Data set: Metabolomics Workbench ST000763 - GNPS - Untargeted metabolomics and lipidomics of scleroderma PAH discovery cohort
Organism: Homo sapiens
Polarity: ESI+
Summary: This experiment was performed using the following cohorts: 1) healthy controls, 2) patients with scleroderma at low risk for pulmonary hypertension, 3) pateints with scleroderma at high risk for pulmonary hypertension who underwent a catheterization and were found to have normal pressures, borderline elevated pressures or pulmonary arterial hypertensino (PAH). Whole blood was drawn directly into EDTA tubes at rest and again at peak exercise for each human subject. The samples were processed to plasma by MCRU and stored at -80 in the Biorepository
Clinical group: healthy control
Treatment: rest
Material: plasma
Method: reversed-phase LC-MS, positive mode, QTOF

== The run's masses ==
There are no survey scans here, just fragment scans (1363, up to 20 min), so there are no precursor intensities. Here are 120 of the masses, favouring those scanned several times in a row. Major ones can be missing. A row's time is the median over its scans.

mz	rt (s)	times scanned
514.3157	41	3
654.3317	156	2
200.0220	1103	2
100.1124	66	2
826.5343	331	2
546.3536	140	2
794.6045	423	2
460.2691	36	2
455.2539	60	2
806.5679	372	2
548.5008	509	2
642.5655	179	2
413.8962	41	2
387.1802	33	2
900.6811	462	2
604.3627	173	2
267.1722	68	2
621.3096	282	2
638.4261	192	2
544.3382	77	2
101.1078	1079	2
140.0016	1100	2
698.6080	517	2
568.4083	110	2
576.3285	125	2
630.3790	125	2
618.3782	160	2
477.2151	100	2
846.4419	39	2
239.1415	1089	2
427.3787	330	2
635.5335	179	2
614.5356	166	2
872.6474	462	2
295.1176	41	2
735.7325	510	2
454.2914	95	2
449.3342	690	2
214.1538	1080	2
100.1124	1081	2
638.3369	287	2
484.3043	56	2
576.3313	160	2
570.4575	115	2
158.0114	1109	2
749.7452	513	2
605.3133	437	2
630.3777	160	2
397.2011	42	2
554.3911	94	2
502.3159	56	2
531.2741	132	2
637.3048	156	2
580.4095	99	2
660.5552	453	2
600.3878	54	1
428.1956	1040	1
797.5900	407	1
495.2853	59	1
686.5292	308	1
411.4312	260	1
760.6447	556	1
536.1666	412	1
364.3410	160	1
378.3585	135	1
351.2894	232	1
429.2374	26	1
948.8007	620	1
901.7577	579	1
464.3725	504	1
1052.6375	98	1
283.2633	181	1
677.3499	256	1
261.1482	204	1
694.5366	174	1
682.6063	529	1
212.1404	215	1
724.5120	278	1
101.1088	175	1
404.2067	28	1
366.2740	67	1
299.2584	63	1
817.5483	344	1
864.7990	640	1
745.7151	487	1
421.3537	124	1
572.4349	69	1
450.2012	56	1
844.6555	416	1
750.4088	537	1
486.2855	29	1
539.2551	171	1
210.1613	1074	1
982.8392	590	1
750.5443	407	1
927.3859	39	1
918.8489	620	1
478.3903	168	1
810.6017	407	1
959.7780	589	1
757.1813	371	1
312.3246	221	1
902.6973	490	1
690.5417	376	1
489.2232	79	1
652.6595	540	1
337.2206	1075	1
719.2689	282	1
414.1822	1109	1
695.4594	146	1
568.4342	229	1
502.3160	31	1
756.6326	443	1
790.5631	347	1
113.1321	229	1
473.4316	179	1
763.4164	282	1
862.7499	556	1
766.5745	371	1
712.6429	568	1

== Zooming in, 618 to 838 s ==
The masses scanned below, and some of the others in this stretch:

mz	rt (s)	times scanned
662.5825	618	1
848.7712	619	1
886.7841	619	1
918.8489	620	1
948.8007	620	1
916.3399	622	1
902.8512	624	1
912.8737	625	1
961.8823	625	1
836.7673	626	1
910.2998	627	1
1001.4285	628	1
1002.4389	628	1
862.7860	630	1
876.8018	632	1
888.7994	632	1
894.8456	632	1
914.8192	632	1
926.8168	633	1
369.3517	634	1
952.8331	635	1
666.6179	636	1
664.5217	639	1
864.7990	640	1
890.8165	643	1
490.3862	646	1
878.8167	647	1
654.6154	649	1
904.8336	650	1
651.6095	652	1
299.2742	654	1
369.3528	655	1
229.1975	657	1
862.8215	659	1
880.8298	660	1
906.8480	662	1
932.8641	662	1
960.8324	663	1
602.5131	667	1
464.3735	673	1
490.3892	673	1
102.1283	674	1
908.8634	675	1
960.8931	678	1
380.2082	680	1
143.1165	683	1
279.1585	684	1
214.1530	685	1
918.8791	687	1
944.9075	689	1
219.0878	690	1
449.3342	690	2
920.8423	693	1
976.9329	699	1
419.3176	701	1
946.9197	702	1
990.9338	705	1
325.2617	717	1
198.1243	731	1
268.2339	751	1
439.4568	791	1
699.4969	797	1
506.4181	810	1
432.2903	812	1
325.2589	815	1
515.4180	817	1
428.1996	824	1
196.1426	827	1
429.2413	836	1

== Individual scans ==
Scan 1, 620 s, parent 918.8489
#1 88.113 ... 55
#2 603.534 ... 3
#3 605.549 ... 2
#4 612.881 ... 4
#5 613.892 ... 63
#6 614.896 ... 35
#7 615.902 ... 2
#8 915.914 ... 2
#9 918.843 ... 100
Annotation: Ion formula probably C58H112NO6+.

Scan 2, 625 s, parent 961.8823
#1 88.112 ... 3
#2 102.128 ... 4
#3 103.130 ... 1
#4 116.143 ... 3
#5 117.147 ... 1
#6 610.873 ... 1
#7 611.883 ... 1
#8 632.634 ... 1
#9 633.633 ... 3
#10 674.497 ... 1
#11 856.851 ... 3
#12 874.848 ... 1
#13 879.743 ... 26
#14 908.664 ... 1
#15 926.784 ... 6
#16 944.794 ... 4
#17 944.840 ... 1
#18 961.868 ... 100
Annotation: By mass alone: 116.143 C7H18N+, 102.128 C6H16N+, 88.112 C5H14N+. Formula: undetermined. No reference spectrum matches.

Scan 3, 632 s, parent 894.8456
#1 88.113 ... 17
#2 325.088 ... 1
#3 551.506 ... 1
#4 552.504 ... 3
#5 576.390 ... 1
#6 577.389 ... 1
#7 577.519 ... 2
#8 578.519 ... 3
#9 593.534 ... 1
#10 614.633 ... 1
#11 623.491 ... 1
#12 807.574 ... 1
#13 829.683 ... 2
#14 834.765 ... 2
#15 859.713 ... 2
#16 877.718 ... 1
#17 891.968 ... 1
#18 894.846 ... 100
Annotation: Ion formula probably C56H112NO6+. Estimated probability 0.57.
Peak formulas, by exact mass: 551.506 C35H67O4+; 894.846 C56H112NO6+ (precursor)

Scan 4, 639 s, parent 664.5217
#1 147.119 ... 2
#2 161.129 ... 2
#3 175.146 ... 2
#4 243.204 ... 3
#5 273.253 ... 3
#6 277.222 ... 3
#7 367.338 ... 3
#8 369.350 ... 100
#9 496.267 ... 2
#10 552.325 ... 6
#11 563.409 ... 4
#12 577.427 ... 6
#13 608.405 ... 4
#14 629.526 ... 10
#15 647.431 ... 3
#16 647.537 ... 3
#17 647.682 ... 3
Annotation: A weak lead: PC O-28:0, C36H74NO7P, [M+H]+. The call may need more than this one scan. Estimated probability 0.56.
Peak formulas, by exact mass: 563.409 C30H60O7P+; 577.427 C31H62O7P+ (loss of C5H13N)

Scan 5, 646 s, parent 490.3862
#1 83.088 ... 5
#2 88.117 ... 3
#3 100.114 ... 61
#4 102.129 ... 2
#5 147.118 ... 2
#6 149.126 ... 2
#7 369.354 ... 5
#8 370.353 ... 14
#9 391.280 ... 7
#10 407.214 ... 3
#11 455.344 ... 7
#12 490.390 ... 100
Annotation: Ion formula probably C30H52NO4+. This scan alone may not settle the call.

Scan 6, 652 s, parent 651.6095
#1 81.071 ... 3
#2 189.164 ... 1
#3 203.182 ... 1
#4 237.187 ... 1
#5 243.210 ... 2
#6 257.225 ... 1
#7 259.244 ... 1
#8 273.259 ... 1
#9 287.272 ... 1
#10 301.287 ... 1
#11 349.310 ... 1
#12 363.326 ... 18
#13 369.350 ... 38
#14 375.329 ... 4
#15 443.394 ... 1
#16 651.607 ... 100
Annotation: A weak lead: CE 18:1, C45H78O2, [M+H]+. Estimated probability 0.60.
Peak formulas, by exact mass: 243.210 C18H27+; 363.326 C24H43O2+; 369.350 C27H45+; 651.607 C45H79O2+ (precursor)

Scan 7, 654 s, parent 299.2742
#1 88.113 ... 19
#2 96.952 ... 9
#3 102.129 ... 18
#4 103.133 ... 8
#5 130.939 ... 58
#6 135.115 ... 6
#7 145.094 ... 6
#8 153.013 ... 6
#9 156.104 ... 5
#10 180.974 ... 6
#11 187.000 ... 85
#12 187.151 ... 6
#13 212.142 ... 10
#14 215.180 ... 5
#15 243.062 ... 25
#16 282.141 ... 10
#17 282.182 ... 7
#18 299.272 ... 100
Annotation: By mass alone: 88.113 C5H14N+. Formula: undetermined. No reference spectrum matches.

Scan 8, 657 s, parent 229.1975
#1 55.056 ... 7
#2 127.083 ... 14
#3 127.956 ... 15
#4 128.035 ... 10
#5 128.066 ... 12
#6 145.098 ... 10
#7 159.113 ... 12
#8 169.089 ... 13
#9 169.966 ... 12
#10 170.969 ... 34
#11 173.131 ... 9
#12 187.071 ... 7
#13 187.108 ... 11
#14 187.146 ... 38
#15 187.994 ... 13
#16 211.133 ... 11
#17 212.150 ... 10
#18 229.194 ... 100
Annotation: Formula: undetermined. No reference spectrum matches.

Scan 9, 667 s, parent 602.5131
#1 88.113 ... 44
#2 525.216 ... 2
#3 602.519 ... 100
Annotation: Ion formula probably C38H68NO4+. Estimated probability 0.72.
Peak formulas, by exact mass: 88.113 C5H14N+; 602.519 C38H68NO4+ (precursor)
Candidates, with the chance of each: CCCCCNC(=O)CCCCCCCCCCCCCOC1CC2(C)C(O)CCC2C2CCC3CC(=O)CCC3(C)C12 as [M+H]+ (11%); CCCCCCCCCCCCCCCCCCCCCCCCCCCCCc1cc(=O)c2c(O)cc(O)cc2o1 as [M+NH4]+ (3%); other (86%)

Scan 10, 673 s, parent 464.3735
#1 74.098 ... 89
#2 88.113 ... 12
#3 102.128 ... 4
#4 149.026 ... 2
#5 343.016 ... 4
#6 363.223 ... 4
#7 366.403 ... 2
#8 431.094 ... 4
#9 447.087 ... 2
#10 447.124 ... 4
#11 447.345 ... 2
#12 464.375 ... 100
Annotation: Ion formula probably C28H50NO4+. This scan alone may not settle the call.

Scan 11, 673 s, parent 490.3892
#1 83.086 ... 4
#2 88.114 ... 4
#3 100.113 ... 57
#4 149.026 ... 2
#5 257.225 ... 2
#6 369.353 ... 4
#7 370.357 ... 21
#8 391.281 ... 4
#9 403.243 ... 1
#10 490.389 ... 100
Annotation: Likely formula C30H51NO4 ([M+H]+, ion C30H52NO4+). This scan alone may not settle the call. Estimated probability 0.77.
Peak formulas, by exact mass: 83.086 C6H11+; 100.113 C6H14N+; 369.353 C27H45+; 370.357 C27H46+•; 490.389 C30H52NO4+ (precursor)

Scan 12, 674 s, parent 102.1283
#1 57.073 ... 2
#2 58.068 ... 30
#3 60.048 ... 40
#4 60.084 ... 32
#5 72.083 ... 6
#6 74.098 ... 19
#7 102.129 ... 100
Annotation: Ion formula probably C6H16N+. Some main peaks are unassigned, so the spectrum may be mixed.

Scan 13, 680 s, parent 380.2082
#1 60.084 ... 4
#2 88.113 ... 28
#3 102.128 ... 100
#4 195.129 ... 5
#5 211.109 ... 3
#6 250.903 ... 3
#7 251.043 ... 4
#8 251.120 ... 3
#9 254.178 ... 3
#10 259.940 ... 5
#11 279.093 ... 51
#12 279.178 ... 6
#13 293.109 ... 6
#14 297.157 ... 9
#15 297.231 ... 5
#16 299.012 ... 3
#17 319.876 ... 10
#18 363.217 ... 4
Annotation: By mass alone: 102.128 C6H16N+, 88.113 C5H14N+. Formula: undetermined. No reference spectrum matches.

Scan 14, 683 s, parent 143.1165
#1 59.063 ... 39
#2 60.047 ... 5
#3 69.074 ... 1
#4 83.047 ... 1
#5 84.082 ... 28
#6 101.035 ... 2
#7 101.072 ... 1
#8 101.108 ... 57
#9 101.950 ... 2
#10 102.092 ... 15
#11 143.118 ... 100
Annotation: Likely formula C7H14N2O ([M+H]+, ion C7H15N2O+). Estimated probability 0.83.
Peak formulas, by exact mass: 101.108 C5H13N2+ (loss of C2H2O); 102.092 C5H12NO+ (loss of C2H3N); 143.118 C7H15N2O+ (precursor)

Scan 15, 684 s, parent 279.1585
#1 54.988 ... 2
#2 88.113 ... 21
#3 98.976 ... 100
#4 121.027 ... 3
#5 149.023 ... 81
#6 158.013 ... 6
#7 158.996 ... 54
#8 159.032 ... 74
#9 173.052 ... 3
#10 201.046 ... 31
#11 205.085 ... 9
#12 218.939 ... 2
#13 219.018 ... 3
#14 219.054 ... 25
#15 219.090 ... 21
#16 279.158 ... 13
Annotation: Reads as calcium adduct ion (CaC10H27N2O4+). Estimated probability 0.73.

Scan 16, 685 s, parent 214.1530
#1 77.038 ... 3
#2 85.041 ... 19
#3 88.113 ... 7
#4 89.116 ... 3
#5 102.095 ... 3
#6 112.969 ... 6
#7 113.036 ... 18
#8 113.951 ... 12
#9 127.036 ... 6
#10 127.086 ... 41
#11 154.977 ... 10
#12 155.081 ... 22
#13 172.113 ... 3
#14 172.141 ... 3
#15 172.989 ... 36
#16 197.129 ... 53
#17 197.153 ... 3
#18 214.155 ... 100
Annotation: Likely formula C10H19N3O2 ([M+H]+, ion C10H20N3O2+). Estimated probability 0.82.
Peak formulas, by exact mass: 77.038 C6H5+; 88.113 C5H14N+; 127.086 C6H11N2O+ (loss of C4H9NO); 155.081 C7H11N2O2+ (loss of C3H9N); 197.129 C10H17N2O2+ (loss of NH3); 214.155 C10H20N3O2+ (precursor)

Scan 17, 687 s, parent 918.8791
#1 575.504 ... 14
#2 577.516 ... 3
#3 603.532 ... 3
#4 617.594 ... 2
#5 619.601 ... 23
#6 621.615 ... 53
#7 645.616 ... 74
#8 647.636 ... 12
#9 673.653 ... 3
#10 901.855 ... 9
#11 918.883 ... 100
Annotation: Ion formula probably C59H116NO5+.
Peak formulas, by exact mass: 577.516 C37H69O4+; 619.601 C41H79O3+; 621.615 C41H81O3+; 645.616 C43H81O3+; 647.636 C43H83O3+; 673.653 C45H85O3+; 901.855 C59H113O5+ (loss of NH3); 918.883 C59H116NO5+ (precursor)

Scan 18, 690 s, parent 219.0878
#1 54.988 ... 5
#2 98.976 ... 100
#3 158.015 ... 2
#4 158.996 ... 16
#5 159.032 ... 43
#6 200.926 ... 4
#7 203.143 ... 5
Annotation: Reads as metal adduct ion. Estimated probability 0.71.

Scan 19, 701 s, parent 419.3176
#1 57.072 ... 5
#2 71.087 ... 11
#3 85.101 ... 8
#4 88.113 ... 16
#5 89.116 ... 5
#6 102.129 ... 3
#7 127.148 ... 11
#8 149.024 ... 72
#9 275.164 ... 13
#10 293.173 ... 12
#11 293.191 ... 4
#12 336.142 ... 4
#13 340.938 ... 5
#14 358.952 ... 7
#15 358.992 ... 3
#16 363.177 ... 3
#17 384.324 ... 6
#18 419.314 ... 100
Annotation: Ion formula probably C26H43O4+. This scan alone may not settle the call. Estimated probability 0.73.
Peak formulas, by exact mass: 85.101 C6H13+; 127.148 C9H19+; 149.024 C8H5O3+; 275.164 C17H23O3+; 293.173 C17H25O4+; 419.314 C26H43O4+ (precursor)
Candidates for C26H42O4 [M+H]+, with the chance of each: Diisononyl phthalate, CC(C)CCCCCCOC(=O)c1ccccc1C(=O)OCCCCCCC(C)C (12%); bis(3,4,4-trimethylhexyl) benzene-1,2-dicarboxylate, CCC(C)(C)C(C)CCOC(=O)c1ccccc1C(=O)OCCC(C)C(C)(C)CC (5%); bis(4,5-dimethylheptyl) benzene-1,2-dicarboxylate, CCC(C)C(C)CCCOC(=O)c1ccccc1C(=O)OCCCC(C)C(C)CC (4%); other (79%)

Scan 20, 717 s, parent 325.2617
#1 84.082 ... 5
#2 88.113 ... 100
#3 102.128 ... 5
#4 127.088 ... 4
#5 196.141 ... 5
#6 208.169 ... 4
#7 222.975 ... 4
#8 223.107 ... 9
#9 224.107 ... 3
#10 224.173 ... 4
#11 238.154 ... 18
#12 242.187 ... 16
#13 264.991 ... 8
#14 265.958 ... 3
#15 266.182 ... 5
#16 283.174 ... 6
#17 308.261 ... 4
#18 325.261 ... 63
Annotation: By mass alone: 102.128 C6H16N+, 88.113 C5H14N+, 84.082 C5H10N+. Formula: undetermined. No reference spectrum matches.

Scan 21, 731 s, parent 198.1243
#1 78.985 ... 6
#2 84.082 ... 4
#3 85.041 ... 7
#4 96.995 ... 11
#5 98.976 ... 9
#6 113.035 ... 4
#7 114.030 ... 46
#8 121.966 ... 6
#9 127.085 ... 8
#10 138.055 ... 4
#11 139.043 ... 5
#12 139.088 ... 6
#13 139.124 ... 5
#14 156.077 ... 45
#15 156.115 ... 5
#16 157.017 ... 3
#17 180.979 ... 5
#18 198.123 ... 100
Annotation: Ion formula probably C9H16N3O2+. The call may need more than this one scan. Estimated probability 0.70.
Peak formulas, by exact mass: 85.041 C3H5N2O+; 113.035 C4H5N2O2+ (loss of C5H11N); 114.030 C3H4N3O2+ (loss of C6H12); 138.055 C7H8NO2+ (loss of C2H8N2); 139.124 C8H15N2+ (loss of CHNO2); 156.077 C6H10N3O2+ (loss of C3H6); 198.123 C9H16N3O2+ (precursor)

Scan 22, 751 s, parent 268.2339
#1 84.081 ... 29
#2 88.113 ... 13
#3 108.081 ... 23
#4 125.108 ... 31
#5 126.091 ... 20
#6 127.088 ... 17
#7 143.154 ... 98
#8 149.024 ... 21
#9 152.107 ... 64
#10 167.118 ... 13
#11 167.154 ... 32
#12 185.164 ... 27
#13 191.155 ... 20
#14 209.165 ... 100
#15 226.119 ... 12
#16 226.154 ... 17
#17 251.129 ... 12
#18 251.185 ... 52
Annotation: By mass alone: 143.154 C8H19N2+. Formula: undetermined. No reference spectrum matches.

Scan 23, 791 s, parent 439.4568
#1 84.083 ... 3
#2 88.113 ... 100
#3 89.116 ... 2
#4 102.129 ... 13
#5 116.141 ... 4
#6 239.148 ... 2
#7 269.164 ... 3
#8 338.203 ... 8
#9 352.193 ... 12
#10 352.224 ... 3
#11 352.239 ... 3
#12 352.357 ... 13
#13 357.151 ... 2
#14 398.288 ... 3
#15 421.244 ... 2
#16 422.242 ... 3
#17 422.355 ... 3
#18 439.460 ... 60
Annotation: By mass alone: 102.129 C6H16N+, 88.113 C5H14N+. Formula: undetermined. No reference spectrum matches.

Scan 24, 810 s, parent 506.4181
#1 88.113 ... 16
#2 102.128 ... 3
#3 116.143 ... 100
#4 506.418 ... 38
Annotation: Candidate ion formulas, none certain: C31H56NO4+, score 0.60. Assuming C31H56NO4+: fragment formulas: 116.143 C7H18N+, 88.113 C5H14N+. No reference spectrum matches.

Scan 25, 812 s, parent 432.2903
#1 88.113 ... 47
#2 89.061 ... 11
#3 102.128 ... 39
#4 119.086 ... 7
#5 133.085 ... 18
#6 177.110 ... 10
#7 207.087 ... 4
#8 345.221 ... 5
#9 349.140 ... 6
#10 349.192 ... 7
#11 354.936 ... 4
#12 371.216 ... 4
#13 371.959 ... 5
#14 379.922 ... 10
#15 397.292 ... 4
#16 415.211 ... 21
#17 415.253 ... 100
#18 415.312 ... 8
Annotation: By mass alone: 119.086 C9H11+, 102.128 C6H16N+, 89.061 C4H9O2+, 88.113 C5H14N+. Formula: undetermined. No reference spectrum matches.

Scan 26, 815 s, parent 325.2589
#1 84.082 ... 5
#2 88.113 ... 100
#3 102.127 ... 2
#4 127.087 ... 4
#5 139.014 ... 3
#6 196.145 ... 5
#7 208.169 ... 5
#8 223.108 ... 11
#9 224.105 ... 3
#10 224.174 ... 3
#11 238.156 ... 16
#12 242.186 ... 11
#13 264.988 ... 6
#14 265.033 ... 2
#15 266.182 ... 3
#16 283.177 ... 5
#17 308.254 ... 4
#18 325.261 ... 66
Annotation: By mass alone: 88.113 C5H14N+, 84.082 C5H10N+. Candidate ion formulas, none certain: C17H33N4O2+, score 0.20. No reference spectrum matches.

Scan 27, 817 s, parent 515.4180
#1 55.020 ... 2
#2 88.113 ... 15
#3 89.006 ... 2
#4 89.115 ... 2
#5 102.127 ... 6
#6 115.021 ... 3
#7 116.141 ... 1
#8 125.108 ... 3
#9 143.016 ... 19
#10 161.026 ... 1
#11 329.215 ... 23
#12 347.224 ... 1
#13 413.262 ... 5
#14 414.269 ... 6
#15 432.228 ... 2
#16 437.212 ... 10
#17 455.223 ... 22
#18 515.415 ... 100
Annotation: By mass alone: 125.108 C7H13N2+, 102.127 C6H16N+, 88.113 C5H14N+. Formula: undetermined. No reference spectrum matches.

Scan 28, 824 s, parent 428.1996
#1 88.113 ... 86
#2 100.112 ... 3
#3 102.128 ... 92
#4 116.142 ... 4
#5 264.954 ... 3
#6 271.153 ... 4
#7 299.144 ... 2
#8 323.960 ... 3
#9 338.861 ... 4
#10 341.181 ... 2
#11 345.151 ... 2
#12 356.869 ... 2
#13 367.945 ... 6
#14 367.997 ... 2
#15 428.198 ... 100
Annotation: By mass alone: 102.128 C6H16N+, 88.113 C5H14N+. Candidate ion formulas, none certain: C23H30N3O3S+, score 0.32. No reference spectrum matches.

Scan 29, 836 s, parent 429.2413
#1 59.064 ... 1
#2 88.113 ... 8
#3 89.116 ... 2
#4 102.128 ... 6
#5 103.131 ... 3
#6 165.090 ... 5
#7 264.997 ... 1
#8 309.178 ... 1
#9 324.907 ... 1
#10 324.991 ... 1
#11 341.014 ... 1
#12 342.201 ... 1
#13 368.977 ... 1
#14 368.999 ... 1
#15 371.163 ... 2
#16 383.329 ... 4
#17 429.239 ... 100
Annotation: By mass alone: 102.128 C6H16N+, 88.113 C5H14N+. Formula: undetermined. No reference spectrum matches.

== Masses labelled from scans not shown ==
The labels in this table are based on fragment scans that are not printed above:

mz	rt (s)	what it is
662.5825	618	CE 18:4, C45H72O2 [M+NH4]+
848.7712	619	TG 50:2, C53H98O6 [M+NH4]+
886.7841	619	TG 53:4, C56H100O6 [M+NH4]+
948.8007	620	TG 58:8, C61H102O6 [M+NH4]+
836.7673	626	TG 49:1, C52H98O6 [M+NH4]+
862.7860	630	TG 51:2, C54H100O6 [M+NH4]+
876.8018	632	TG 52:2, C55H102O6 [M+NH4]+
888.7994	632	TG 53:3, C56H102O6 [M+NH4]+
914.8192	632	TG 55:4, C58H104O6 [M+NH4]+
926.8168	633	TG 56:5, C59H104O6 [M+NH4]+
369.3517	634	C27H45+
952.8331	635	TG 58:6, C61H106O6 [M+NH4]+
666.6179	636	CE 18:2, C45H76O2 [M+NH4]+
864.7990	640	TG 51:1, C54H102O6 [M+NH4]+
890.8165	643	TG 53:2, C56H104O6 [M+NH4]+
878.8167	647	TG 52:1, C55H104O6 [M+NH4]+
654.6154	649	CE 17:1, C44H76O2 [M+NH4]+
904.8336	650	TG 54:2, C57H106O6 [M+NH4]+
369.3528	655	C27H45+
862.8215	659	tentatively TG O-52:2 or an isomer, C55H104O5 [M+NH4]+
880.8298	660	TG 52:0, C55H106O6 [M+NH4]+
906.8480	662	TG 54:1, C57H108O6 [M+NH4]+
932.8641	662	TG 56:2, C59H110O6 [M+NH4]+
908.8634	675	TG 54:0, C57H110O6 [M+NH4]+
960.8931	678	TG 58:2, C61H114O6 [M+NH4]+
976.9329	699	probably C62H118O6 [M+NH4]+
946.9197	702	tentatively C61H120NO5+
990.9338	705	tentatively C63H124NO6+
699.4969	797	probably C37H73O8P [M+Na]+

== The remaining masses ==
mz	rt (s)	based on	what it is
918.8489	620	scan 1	tentatively C58H112NO6+
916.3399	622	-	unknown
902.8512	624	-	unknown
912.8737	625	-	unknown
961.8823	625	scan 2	unknown
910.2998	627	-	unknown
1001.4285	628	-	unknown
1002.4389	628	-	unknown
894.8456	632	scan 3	tentatively C56H112NO6+
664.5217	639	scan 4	tentatively PC O-28:0, C36H74NO7P [M+H]+
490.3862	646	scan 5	tentatively C30H52NO4+
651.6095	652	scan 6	tentatively CE 18:1, C45H78O2 [M+H]+
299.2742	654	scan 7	unknown
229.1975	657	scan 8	unknown
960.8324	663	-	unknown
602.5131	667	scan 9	tentatively C38H68NO4+
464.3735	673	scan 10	tentatively C28H50NO4+
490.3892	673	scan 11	probably C30H51NO4 [M+H]+
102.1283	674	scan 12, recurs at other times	tentatively C6H16N+ (the spectrum may be mixed) (perhaps background, or a peak's tail)
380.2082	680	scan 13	unknown
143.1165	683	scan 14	probably C7H14N2O [M+H]+
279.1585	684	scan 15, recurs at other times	probably a calcium adduct ion (perhaps background, or a peak's tail)
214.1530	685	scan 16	probably C10H19N3O2 [M+H]+
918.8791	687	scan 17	tentatively C59H116NO5+
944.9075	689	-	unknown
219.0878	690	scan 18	probably a metal adduct ion
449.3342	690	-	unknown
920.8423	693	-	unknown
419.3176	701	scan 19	tentatively C26H43O4+
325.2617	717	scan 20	unknown
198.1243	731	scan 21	tentatively C9H16N3O2+
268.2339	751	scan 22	unknown
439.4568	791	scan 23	unknown
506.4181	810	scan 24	unknown
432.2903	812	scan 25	unknown
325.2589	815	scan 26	unknown
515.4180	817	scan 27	unknown
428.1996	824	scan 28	unknown
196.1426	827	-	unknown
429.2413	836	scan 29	unknown